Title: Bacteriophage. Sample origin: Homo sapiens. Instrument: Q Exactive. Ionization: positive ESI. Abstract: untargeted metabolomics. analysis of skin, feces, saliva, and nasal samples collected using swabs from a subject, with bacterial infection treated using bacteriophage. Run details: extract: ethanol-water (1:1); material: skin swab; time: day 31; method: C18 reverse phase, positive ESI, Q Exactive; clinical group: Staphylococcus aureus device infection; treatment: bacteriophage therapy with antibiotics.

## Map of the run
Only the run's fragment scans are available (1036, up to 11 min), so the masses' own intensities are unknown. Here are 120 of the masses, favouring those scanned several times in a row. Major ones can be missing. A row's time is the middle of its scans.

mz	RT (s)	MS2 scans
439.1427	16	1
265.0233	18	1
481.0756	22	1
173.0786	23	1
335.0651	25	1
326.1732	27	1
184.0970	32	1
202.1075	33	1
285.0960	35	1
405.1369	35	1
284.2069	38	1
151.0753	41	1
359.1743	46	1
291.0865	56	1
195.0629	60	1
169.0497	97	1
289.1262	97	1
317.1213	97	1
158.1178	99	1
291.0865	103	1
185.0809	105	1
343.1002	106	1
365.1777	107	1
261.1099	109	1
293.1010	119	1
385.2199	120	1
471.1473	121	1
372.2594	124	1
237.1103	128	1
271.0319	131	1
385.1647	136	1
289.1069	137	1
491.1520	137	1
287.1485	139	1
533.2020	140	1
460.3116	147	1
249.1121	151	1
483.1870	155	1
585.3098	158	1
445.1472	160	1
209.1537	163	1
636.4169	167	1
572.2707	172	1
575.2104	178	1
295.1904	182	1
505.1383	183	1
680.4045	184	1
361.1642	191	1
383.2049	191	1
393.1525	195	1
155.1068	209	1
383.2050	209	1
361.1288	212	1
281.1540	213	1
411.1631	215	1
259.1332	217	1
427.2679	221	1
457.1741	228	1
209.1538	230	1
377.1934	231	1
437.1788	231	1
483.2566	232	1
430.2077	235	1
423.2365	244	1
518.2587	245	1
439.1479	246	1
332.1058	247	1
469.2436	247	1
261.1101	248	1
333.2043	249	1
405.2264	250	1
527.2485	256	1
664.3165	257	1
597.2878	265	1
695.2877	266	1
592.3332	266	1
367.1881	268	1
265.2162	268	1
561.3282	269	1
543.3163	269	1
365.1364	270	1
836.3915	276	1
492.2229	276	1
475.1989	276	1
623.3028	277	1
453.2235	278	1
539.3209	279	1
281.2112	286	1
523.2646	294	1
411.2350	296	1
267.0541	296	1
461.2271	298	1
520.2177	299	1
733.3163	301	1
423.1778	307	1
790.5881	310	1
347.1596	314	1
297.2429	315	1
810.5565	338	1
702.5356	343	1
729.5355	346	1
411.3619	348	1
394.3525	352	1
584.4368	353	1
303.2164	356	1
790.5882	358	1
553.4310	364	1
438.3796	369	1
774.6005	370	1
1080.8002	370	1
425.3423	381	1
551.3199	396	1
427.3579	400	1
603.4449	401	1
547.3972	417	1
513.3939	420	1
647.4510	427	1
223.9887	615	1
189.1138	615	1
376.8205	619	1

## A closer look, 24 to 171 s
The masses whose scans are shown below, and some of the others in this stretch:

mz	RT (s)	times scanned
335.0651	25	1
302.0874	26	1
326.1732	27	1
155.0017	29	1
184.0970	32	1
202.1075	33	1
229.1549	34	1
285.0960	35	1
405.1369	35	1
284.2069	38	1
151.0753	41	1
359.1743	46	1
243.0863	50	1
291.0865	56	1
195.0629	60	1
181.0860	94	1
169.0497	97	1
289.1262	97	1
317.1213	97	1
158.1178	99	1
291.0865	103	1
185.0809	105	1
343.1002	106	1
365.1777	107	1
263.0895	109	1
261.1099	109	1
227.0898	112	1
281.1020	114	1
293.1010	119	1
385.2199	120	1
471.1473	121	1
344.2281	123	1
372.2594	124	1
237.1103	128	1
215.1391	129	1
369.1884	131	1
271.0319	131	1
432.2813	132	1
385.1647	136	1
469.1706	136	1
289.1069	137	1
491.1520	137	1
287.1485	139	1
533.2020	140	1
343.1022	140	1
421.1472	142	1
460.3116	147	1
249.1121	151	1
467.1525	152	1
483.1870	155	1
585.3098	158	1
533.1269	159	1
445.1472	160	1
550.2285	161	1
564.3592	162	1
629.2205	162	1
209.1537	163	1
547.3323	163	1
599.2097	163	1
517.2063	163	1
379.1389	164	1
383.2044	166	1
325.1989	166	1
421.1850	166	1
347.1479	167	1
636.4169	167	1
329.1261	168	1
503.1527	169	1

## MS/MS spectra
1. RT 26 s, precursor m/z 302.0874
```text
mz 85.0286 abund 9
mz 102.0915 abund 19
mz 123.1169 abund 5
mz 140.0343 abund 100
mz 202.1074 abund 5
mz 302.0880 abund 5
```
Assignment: Ion formula C12H16NO8+; adduct and structure open. Confidence 0.99.
Fragment ions:
  m/z 302.0880 C12H16NO8+ (precursor)
  m/z 202.1074 C9H16NO4+
  m/z 140.0343 C6H6NO3+
  m/z 123.1169 C9H15+
  m/z 102.0915 C5H12NO+
  m/z 85.0286 C4H5O2+

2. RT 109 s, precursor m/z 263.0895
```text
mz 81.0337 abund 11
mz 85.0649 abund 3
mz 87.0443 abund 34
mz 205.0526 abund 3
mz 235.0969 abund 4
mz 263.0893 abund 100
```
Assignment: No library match. Formula candidates: C9H20KO6+ 0.11. Fragments with one fitting formula: 87.0443 C4H7O2+, 85.0649 C5H9O+, 81.0337 C5H5O+.

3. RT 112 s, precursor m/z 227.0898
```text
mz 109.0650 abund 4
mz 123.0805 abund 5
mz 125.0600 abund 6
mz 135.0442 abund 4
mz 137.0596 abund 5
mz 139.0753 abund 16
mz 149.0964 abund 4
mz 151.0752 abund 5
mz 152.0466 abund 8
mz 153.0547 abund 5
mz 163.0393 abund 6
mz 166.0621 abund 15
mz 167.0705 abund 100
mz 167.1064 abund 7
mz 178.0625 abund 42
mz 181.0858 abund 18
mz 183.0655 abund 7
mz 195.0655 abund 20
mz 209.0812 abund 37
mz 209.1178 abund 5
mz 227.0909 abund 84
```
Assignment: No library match. No confident formula. Fragments with one fitting formula: 167.0705 C9H11O3+, 125.0600 C7H9O2+, 123.0805 C8H11O+.

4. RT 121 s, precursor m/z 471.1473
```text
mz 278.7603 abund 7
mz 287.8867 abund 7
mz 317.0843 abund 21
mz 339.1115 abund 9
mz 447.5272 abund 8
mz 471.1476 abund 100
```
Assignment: C19H28NaO12+; most likely C19H28O12 as [M+Na]+. No structure assigned.

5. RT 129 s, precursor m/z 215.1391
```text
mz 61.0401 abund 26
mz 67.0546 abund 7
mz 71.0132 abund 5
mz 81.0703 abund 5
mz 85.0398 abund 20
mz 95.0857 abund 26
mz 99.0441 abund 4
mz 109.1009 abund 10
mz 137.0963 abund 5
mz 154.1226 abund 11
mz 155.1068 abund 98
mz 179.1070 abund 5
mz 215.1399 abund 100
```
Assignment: [M+H]+ of C10H18N2O3; best candidate, uncertain: Dethiobiotin, CC1NC(=O)NC1CCCCCC(=O)O. Confidence 0.58.
Fragment ions:
  m/z 215.1399 C10H19N2O3+ (precursor)
  m/z 155.1068 C9H15O2+
  m/z 154.1226 C9H16NO+
  m/z 137.0963 C9H13O+
  m/z 109.1009 C8H13+
  m/z 99.0441 C5H7O2+
  m/z 95.0857 C7H11+
  m/z 85.0398 C3H5N2O+
  m/z 81.0703 C6H9+
  m/z 71.0132 C3H3O2+
  m/z 67.0546 C5H7+
Possible structures for C10H18N2O3 [M+H]+ (probability):
  Dethiobiotin, CC1NC(=O)NC1CCCCCC(=O)O 0.58
  other 0.42

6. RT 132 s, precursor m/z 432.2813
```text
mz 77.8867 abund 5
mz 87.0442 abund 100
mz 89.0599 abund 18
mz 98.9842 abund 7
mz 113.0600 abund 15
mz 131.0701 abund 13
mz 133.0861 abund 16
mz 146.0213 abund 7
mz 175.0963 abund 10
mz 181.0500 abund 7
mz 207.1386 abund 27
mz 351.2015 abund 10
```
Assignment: [M+NH4]+ of C18H38O10, probably Nonaethylene glycol, OCCOCCOCCOCCOCCOCCOCCOCCOCCO. Confidence 0.76. Likely class: Organooxygen compounds.
Fragment ions:
  m/z 351.2015 C16H31O8+
  m/z 207.1386 C13H19O2+
  m/z 181.0500 C9H9O4+
  m/z 175.0963 C8H15O4+
  m/z 133.0861 C6H13O3+ from *CCOCCOCCO
  m/z 131.0701 C6H11O3+
  m/z 113.0600 C6H9O2+
  m/z 89.0599 C4H9O2+ from *CCOCCO
  m/z 87.0442 C4H7O2+
Possible structures for C18H38O10 [M+NH4]+ (probability):
  Nonaethylene glycol, OCCOCCOCCOCCOCCOCCOCCOCCOCCO 0.76
  other 0.24

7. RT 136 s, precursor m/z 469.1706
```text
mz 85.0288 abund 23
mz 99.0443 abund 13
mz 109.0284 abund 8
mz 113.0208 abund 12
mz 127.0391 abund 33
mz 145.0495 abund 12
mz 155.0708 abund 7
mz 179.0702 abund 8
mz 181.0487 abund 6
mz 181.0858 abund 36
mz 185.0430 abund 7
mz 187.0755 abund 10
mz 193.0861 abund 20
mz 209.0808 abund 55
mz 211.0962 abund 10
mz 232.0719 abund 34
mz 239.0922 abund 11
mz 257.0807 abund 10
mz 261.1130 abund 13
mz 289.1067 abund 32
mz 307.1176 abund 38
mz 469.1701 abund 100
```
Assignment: Ion formula C22H29O11+; adduct and structure open. Another ion of the same compound would help confirm this. Confidence 0.94.
Fragment ions:
  m/z 469.1701 C22H29O11+ (precursor)
  m/z 307.1176 C16H19O6+
  m/z 289.1067 C16H17O5+
  m/z 261.1130 C15H17O4+
  m/z 257.0807 C15H13O4+
  m/z 239.0922 C12H15O5+
  m/z 211.0962 C11H15O4+
  m/z 209.0808 C11H13O4+
  m/z 193.0861 C11H13O3+
  m/z 187.0755 C12H11O2+
  m/z 181.0858 C10H13O3+
  m/z 179.0702 C10H11O3+
  m/z 155.0708 C8H11O3+
  m/z 145.0495 C6H9O4+
  m/z 127.0391 C6H7O3+
  m/z 109.0284 C6H5O2+
  m/z 99.0443 C5H7O2+
  m/z 85.0288 C4H5O2+

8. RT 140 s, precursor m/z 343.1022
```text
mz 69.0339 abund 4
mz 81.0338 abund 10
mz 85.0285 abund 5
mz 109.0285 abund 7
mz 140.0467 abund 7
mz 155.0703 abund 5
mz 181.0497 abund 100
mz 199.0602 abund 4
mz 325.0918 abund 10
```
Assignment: [M+H-H2O]+ of C15H20O10; a weak lead is COc1cc(C(=O)OCC2OC(O)C(O)C(O)C2O)cc(OC)c1O or something close to it. Confidence 0.59. Likely class: Tannins.
Fragment ions:
  m/z 325.0918 C15H17O8+
  m/z 199.0602 C9H11O5+
  m/z 181.0497 C9H9O4+
  m/z 155.0703 C8H11O3+
  m/z 109.0285 C6H5O2+
  m/z 85.0285 C4H5O2+
  m/z 81.0338 C5H5O+
  m/z 69.0339 C4H5O+

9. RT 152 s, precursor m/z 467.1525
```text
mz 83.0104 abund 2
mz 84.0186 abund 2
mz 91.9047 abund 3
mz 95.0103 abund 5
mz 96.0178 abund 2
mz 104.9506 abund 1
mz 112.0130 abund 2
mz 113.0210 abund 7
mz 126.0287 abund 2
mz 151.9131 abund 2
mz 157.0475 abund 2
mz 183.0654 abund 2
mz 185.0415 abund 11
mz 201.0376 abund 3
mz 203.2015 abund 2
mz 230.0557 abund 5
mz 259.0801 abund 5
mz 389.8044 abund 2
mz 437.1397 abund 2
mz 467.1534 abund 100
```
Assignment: C20H28NaO11+; most likely C20H28O11 as [M+Na]+. No structure assigned. Confidence 0.94.
Fragment ions:
  m/z 467.1534 C20H28NaO11+ (precursor)
  m/z 230.0557 C11H11NaO4+•
  m/z 201.0376 C6H10NaO6+
  m/z 185.0415 C6H10NaO5+
  m/z 183.0654 C9H11O4+
  m/z 157.0475 C5H10NaO4+
  m/z 113.0210 C3H6NaO3+
  m/z 95.0103 C3H4NaO2+
  m/z 83.0104 C2H4NaO2+
Possible structures for C20H28O11 [M+Na]+ (probability):
  COC(=O)C=Cc1ccc(OC(CO)COC2OC(CO)C(O)C(O)C2O)c(OC)c1 (in silico) 0.11
  other 0.89

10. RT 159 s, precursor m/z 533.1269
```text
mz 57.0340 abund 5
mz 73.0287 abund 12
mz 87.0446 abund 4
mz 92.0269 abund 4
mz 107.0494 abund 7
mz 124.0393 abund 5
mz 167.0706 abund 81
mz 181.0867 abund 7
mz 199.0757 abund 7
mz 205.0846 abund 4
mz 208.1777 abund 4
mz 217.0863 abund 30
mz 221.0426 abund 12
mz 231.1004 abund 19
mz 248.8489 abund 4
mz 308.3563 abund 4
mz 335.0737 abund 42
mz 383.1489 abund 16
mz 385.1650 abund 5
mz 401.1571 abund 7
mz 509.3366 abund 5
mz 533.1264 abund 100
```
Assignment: Ion formula probably C23H26NaO13+. This scan alone may not settle the call. Confidence 0.90.
Fragment ions:
  m/z 533.1264 C23H26NaO13+ (precursor)
  m/z 401.1571 C20H26NaO7+
  m/z 335.0737 C14H16NaO8+
  m/z 231.1004 C12H16NaO3+
  m/z 221.0426 C9H10NaO5+
  m/z 217.0863 C13H13O3+
  m/z 205.0846 C10H14NaO3+
  m/z 199.0757 C13H11O2+
  m/z 181.0867 C10H13O3+
  m/z 167.0706 C9H11O3+
  m/z 107.0494 C7H7O+
  m/z 87.0446 C4H7O2+
  m/z 73.0287 C3H5O2+
  m/z 57.0340 C3H5O+

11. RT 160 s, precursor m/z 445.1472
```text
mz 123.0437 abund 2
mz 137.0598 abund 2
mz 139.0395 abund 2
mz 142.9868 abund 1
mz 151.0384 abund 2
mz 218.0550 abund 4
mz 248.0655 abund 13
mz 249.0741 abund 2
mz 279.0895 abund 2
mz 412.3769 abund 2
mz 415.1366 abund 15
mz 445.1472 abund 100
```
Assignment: [M+Na]+ of C21H26O9; a weak lead is COc1cc(C(O)C(CO)Oc2c(OC)cc(C(=O)CCO)cc2OC)ccc1O or something close to it. Confidence 0.52.
Fragment ions:
  m/z 445.1472 C21H26NaO9+ (precursor)
  m/z 415.1366 C20H24NaO8+
  m/z 249.0741 C11H14NaO5+
  m/z 248.0655 C11H13NaO5+•
  m/z 218.0550 C10H11NaO4+•
  m/z 151.0384 C8H7O3+
  m/z 139.0395 C7H7O3+
  m/z 137.0598 C8H9O2+
  m/z 123.0437 C7H7O2+
Possible structures for C21H26O9 [M+Na]+ (probability):
  COc1cc(C(O)C(CO)Oc2c(OC)cc(C(=O)CCO)cc2OC)ccc1O 0.31
  other 0.69

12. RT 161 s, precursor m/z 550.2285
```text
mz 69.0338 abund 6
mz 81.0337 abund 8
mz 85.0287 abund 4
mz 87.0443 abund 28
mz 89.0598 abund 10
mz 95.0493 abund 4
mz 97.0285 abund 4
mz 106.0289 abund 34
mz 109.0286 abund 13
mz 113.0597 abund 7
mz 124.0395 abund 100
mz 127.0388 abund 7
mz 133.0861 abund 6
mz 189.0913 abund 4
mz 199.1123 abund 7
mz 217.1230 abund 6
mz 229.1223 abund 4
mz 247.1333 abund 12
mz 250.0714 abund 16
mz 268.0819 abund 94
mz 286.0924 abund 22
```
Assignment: Ion formula C27H36NO11+; adduct and structure open. Confidence 0.98.
Fragment ions:
  m/z 286.0924 C12H16NO7+
  m/z 268.0819 C12H14NO6+
  m/z 250.0714 C12H12NO5+
  m/z 247.1333 C15H19O3+
  m/z 229.1223 C15H17O2+
  m/z 217.1230 C14H17O2+
  m/z 199.1123 C14H15O+
  m/z 189.0913 C12H13O2+
  m/z 133.0861 C6H13O3+
  m/z 127.0388 C6H7O3+
  m/z 124.0395 C6H6NO2+
  m/z 113.0597 C6H9O2+
  m/z 109.0286 C6H5O2+
  m/z 106.0289 C6H4NO+
  m/z 97.0285 C5H5O2+
  m/z 95.0493 C6H7O+
  m/z 89.0598 C4H9O2+
  m/z 87.0443 C4H7O2+
  m/z 85.0287 C4H5O2+
  m/z 81.0337 C5H5O+
  m/z 69.0338 C4H5O+

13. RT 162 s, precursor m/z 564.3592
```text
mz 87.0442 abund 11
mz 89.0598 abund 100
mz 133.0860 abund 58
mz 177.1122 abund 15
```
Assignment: Putatively dodecaethylene glycol (C24H50O13, [M+NH4]+): C(COCCOCCO)OCCOCCOCCOCCOCCOCCOCCOCCOCCO. Class: Organic oxygen compounds > Organooxygen compounds.
Fragment ions:
  m/z 177.1122 C8H17O4+ from *CCOCCOCCOCCO
  m/z 133.0860 C6H13O3+ from *CCOCCOCCO
  m/z 89.0598 C4H9O2+ from *CCOCCO
  m/z 87.0442 C4H7O2+

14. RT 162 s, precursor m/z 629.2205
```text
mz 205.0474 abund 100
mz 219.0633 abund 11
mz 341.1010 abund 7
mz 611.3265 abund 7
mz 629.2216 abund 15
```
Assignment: C30H38NaO13+; most likely C30H38O13 as [M+Na]+. No structure assigned. Confidence 0.75.
Fragment ions:
  m/z 629.2216 C30H38NaO13+ (precursor)
  m/z 219.0633 C10H12NaO4+
  m/z 205.0474 C9H10NaO4+

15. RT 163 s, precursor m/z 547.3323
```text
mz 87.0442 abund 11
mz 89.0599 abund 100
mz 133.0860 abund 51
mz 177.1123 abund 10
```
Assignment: Comes out with scan 13, and together they fit one molecule, C24H50O13, as [M+NH4]+ there and [M+H]+ here. [M+H]+ of C24H50O13; best candidate, uncertain: dodecaethylene glycol, OCCOCCOCCOCCOCCOCCOCCOCCOCCOCCOCCOCCO. Confidence 0.60. Likely class: Organooxygen compounds.
Fragment ions:
  m/z 177.1123 C8H17O4+
  m/z 133.0860 C6H13O3+
  m/z 89.0599 C4H9O2+
  m/z 87.0442 C4H7O2+
Possible structures for C24H50O13 [M+H]+ (probability):
  dodecaethylene glycol, OCCOCCOCCOCCOCCOCCOCCOCCOCCOCCOCCOCCO 0.60
  other 0.40

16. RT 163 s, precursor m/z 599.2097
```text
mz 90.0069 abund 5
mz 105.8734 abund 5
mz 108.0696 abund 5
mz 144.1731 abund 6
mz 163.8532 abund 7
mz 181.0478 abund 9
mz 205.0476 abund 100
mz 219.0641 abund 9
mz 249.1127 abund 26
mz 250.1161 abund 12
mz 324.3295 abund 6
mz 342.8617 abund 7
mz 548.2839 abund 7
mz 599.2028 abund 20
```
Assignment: Ion formula probably C29H36NaO12+. Another ion of the same compound would help confirm this. Confidence 0.89.
Fragment ions:
  m/z 249.1127 C14H17O4+
  m/z 205.0476 C9H10NaO4+
  m/z 181.0478 C7H10NaO4+

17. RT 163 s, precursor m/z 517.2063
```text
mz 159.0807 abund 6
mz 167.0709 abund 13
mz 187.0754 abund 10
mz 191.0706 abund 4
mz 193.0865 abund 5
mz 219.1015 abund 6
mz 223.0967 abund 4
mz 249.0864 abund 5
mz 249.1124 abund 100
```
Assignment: Ion formula probably C27H33O10+. Confidence 0.63.
Fragment ions:
  m/z 249.1124 C14H17O4+
  m/z 223.0967 C12H15O4+
  m/z 219.1015 C13H15O3+
  m/z 193.0865 C11H13O3+
  m/z 191.0706 C11H11O3+
  m/z 187.0754 C12H11O2+
  m/z 167.0709 C9H11O3+
  m/z 159.0807 C11H11O+

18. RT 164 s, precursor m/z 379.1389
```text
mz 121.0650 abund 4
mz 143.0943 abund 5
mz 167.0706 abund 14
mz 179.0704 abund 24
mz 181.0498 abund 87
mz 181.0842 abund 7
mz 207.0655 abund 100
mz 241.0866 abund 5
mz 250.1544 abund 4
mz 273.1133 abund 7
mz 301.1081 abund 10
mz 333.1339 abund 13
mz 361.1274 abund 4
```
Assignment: C19H23O8+; most likely C19H22O8 as [M+H]+. No structure assigned. Confidence 0.96.
Fragment ions:
  m/z 333.1339 C18H21O6+
  m/z 301.1081 C17H17O5+
  m/z 273.1133 C16H17O4+
  m/z 241.0866 C15H13O3+
  m/z 207.0655 C11H11O4+
  m/z 181.0498 C9H9O4+
  m/z 179.0704 C10H11O3+
  m/z 167.0706 C9H11O3+
  m/z 121.0650 C8H9O+
Possible structures for C19H22O8 [M+H]+ (probability):
  COc1cc(C(=O)C(CO)c2cc(OC)c(O)c(OC)c2)cc(OC)c1O 0.19
  COc1cc(C(=O)C(CO)Oc2c(OC)cccc2OC)cc(OC)c1O 0.07
  other 0.74

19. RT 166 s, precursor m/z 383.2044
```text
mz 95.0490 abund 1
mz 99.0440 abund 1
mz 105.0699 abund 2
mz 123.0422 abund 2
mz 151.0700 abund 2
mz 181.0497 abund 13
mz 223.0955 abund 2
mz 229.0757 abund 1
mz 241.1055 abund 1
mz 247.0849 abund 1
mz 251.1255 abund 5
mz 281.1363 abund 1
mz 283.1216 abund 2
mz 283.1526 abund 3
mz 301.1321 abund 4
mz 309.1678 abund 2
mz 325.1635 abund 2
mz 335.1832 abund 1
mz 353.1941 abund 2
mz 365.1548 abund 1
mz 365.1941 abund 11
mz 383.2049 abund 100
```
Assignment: C18H32NaO7+; most likely C18H32O7 as [M+Na]+. No structure assigned. Confidence 0.75.
Fragment ions:
  m/z 383.2049 C18H32NaO7+ (precursor)
  m/z 365.1941 C18H30NaO6+
  m/z 353.1941 C17H30NaO6+
  m/z 335.1832 C17H28NaO5+
  m/z 309.1678 C15H26NaO5+
  m/z 283.1526 C13H24NaO5+
  m/z 281.1363 C13H22NaO5+
  m/z 251.1255 C12H20NaO4+
  m/z 241.1055 C10H18NaO5+
  m/z 181.0497 C9H9O4+
  m/z 123.0422 C5H8NaO2+
  m/z 105.0699 C8H9+
  m/z 99.0440 C5H7O2+
  m/z 95.0490 C6H7O+

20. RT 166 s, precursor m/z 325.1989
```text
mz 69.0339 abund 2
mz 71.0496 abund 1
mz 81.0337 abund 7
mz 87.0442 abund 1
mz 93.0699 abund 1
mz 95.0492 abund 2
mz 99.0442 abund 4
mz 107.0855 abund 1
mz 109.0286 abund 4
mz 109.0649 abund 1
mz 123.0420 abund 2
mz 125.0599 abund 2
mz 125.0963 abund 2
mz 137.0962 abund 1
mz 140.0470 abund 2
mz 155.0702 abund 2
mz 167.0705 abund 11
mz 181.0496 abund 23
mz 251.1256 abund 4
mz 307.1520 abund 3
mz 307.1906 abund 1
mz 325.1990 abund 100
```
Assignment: Ion formula probably C16H30NaO5+. This scan alone may not settle the call. Confidence 0.72.
Fragment ions:
  m/z 325.1990 C16H30NaO5+ (precursor)
  m/z 251.1256 C12H20NaO4+
  m/z 167.0705 C9H11O3+
  m/z 155.0702 C8H11O3+
  m/z 137.0962 C9H13O+
  m/z 125.0963 C8H13O+
  m/z 125.0599 C7H9O2+
  m/z 123.0420 C5H8NaO2+
  m/z 109.0649 C7H9O+
  m/z 109.0286 C6H5O2+
  m/z 107.0855 C8H11+
  m/z 99.0442 C5H7O2+
  m/z 95.0492 C6H7O+
  m/z 93.0699 C7H9+
  m/z 87.0442 C4H7O2+
  m/z 81.0337 C5H5O+
  m/z 71.0496 C4H7O+
  m/z 69.0339 C4H5O+

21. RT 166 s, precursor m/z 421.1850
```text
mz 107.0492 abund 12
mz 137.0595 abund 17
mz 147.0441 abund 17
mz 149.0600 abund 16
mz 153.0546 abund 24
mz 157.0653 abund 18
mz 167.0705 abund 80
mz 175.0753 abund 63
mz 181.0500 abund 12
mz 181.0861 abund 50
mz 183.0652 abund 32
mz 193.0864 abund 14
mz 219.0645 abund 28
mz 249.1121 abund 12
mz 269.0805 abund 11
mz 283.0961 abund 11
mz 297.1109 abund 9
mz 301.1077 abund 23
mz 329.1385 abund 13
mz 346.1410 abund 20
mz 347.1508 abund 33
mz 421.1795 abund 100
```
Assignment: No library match. No confident formula. Fragments with one fitting formula: 167.0705 C9H11O3+, 153.0546 C8H9O3+, 107.0492 C7H7O+.

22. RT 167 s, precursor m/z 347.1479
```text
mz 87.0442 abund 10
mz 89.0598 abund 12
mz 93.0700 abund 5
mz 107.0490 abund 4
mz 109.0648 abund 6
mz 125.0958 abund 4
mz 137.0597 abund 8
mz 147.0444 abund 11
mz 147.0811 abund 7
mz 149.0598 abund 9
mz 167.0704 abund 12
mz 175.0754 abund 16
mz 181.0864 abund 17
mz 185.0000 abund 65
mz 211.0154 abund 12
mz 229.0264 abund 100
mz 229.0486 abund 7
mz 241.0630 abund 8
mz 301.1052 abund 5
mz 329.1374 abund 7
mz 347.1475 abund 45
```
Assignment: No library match. Formula candidates: C14H24ClN4O4+ 0.09. Fragments with one fitting formula: 167.0704 C9H11O3+, 137.0597 C8H9O2+, 109.0648 C7H9O+, 89.0598 C4H9O2+, 87.0442 C4H7O2+.

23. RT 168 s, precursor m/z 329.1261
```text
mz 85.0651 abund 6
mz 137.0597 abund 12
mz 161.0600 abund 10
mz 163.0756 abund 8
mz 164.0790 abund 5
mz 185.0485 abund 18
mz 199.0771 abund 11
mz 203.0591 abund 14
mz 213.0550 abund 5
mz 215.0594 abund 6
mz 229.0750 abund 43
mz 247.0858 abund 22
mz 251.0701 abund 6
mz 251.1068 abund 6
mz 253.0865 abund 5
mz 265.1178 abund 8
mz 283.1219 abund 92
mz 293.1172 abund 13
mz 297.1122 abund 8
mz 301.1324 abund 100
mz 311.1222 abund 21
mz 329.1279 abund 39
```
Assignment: Likely metal adduct ion. Confidence 0.58.

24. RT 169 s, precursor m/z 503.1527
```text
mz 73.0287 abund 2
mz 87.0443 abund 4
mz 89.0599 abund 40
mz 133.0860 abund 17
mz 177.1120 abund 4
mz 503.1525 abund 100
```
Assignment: Ion formula probably C23H28NaO11+. Another ion of the same compound would help confirm this. Confidence 0.81.
Fragment ions:
  m/z 503.1525 C23H28NaO11+ (precursor)
  m/z 177.1120 C8H17O4+
  m/z 133.0860 C6H13O3+
  m/z 89.0599 C4H9O2+
  m/z 87.0443 C4H7O2+
  m/z 73.0287 C3H5O2+

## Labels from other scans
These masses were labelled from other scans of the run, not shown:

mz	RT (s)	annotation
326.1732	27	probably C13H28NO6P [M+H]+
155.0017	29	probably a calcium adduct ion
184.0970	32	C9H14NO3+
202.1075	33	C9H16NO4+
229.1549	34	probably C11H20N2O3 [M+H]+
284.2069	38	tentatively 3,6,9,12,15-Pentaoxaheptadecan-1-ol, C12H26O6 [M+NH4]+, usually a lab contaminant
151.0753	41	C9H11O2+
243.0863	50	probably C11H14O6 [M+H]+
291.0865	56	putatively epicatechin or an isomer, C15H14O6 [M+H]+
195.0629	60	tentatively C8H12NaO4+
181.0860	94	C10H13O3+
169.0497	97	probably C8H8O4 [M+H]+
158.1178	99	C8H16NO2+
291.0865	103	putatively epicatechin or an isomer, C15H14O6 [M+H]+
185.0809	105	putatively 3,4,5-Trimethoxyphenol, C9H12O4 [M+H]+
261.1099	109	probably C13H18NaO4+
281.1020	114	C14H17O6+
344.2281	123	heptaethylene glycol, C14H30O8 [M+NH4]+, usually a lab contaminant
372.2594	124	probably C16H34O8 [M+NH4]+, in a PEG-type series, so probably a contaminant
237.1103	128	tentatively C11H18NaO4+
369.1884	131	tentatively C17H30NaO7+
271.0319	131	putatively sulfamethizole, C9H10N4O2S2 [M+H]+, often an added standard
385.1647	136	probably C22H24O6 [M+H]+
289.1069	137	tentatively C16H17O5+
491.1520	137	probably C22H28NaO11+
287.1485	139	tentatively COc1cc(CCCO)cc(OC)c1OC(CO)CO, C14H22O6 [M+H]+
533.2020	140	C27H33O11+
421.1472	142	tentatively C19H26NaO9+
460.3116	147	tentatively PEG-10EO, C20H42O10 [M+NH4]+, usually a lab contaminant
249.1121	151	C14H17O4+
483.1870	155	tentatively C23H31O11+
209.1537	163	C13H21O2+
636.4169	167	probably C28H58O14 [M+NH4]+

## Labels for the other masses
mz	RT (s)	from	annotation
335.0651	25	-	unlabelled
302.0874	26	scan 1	C12H16NO8+
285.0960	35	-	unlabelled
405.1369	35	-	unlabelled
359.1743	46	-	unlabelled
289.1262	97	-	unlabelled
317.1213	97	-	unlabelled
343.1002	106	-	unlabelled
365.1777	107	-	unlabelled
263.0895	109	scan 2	unlabelled
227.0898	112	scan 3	unlabelled
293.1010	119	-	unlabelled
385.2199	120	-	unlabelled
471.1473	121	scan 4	probably C19H28O12 [M+Na]+
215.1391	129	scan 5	tentatively Dethiobiotin, C10H18N2O3 [M+H]+
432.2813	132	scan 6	likely Nonaethylene glycol, C18H38O10 [M+NH4]+, usually a lab contaminant
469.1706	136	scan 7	probably C22H29O11+
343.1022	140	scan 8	tentatively COc1cc(C(=O)OCC2OC(O)C(O)C(O)C2O)cc(OC)c1O or an isomer, C15H20O10 [M+H-H2O]+
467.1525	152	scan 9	probably C20H28O11 [M+Na]+
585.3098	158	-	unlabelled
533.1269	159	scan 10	tentatively C23H26NaO13+
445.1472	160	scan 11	tentatively COc1cc(C(O)C(CO)Oc2c(OC)cc(C(=O)CCO)cc2OC)ccc1O or an isomer, C21H26O9 [M+Na]+
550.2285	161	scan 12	C27H36NO11+
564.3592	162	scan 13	putatively dodecaethylene glycol, C24H50O13 [M+NH4]+, usually a lab contaminant
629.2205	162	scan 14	probably C30H38O13 [M+Na]+
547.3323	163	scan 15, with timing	probably [M+H]+ of the molecule that gives 564.3592 (putatively dodecaethylene glycol), usually a lab contaminant
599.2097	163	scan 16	tentatively C29H36NaO12+
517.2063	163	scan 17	tentatively C27H33O10+
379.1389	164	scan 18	probably C19H22O8 [M+H]+
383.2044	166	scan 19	probably C18H32O7 [M+Na]+
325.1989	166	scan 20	tentatively C16H30NaO5+
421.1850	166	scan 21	unlabelled
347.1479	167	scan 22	unlabelled
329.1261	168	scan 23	probably a metal adduct ion
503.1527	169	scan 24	tentatively C23H28NaO11+

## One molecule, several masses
- At 162 s, 2 masses probably come from one molecule, putatively dodecaethylene glycol (C24H50O13), usually a lab contaminant: 564.3592 [M+NH4]+ and 547.3323 [M+H]+.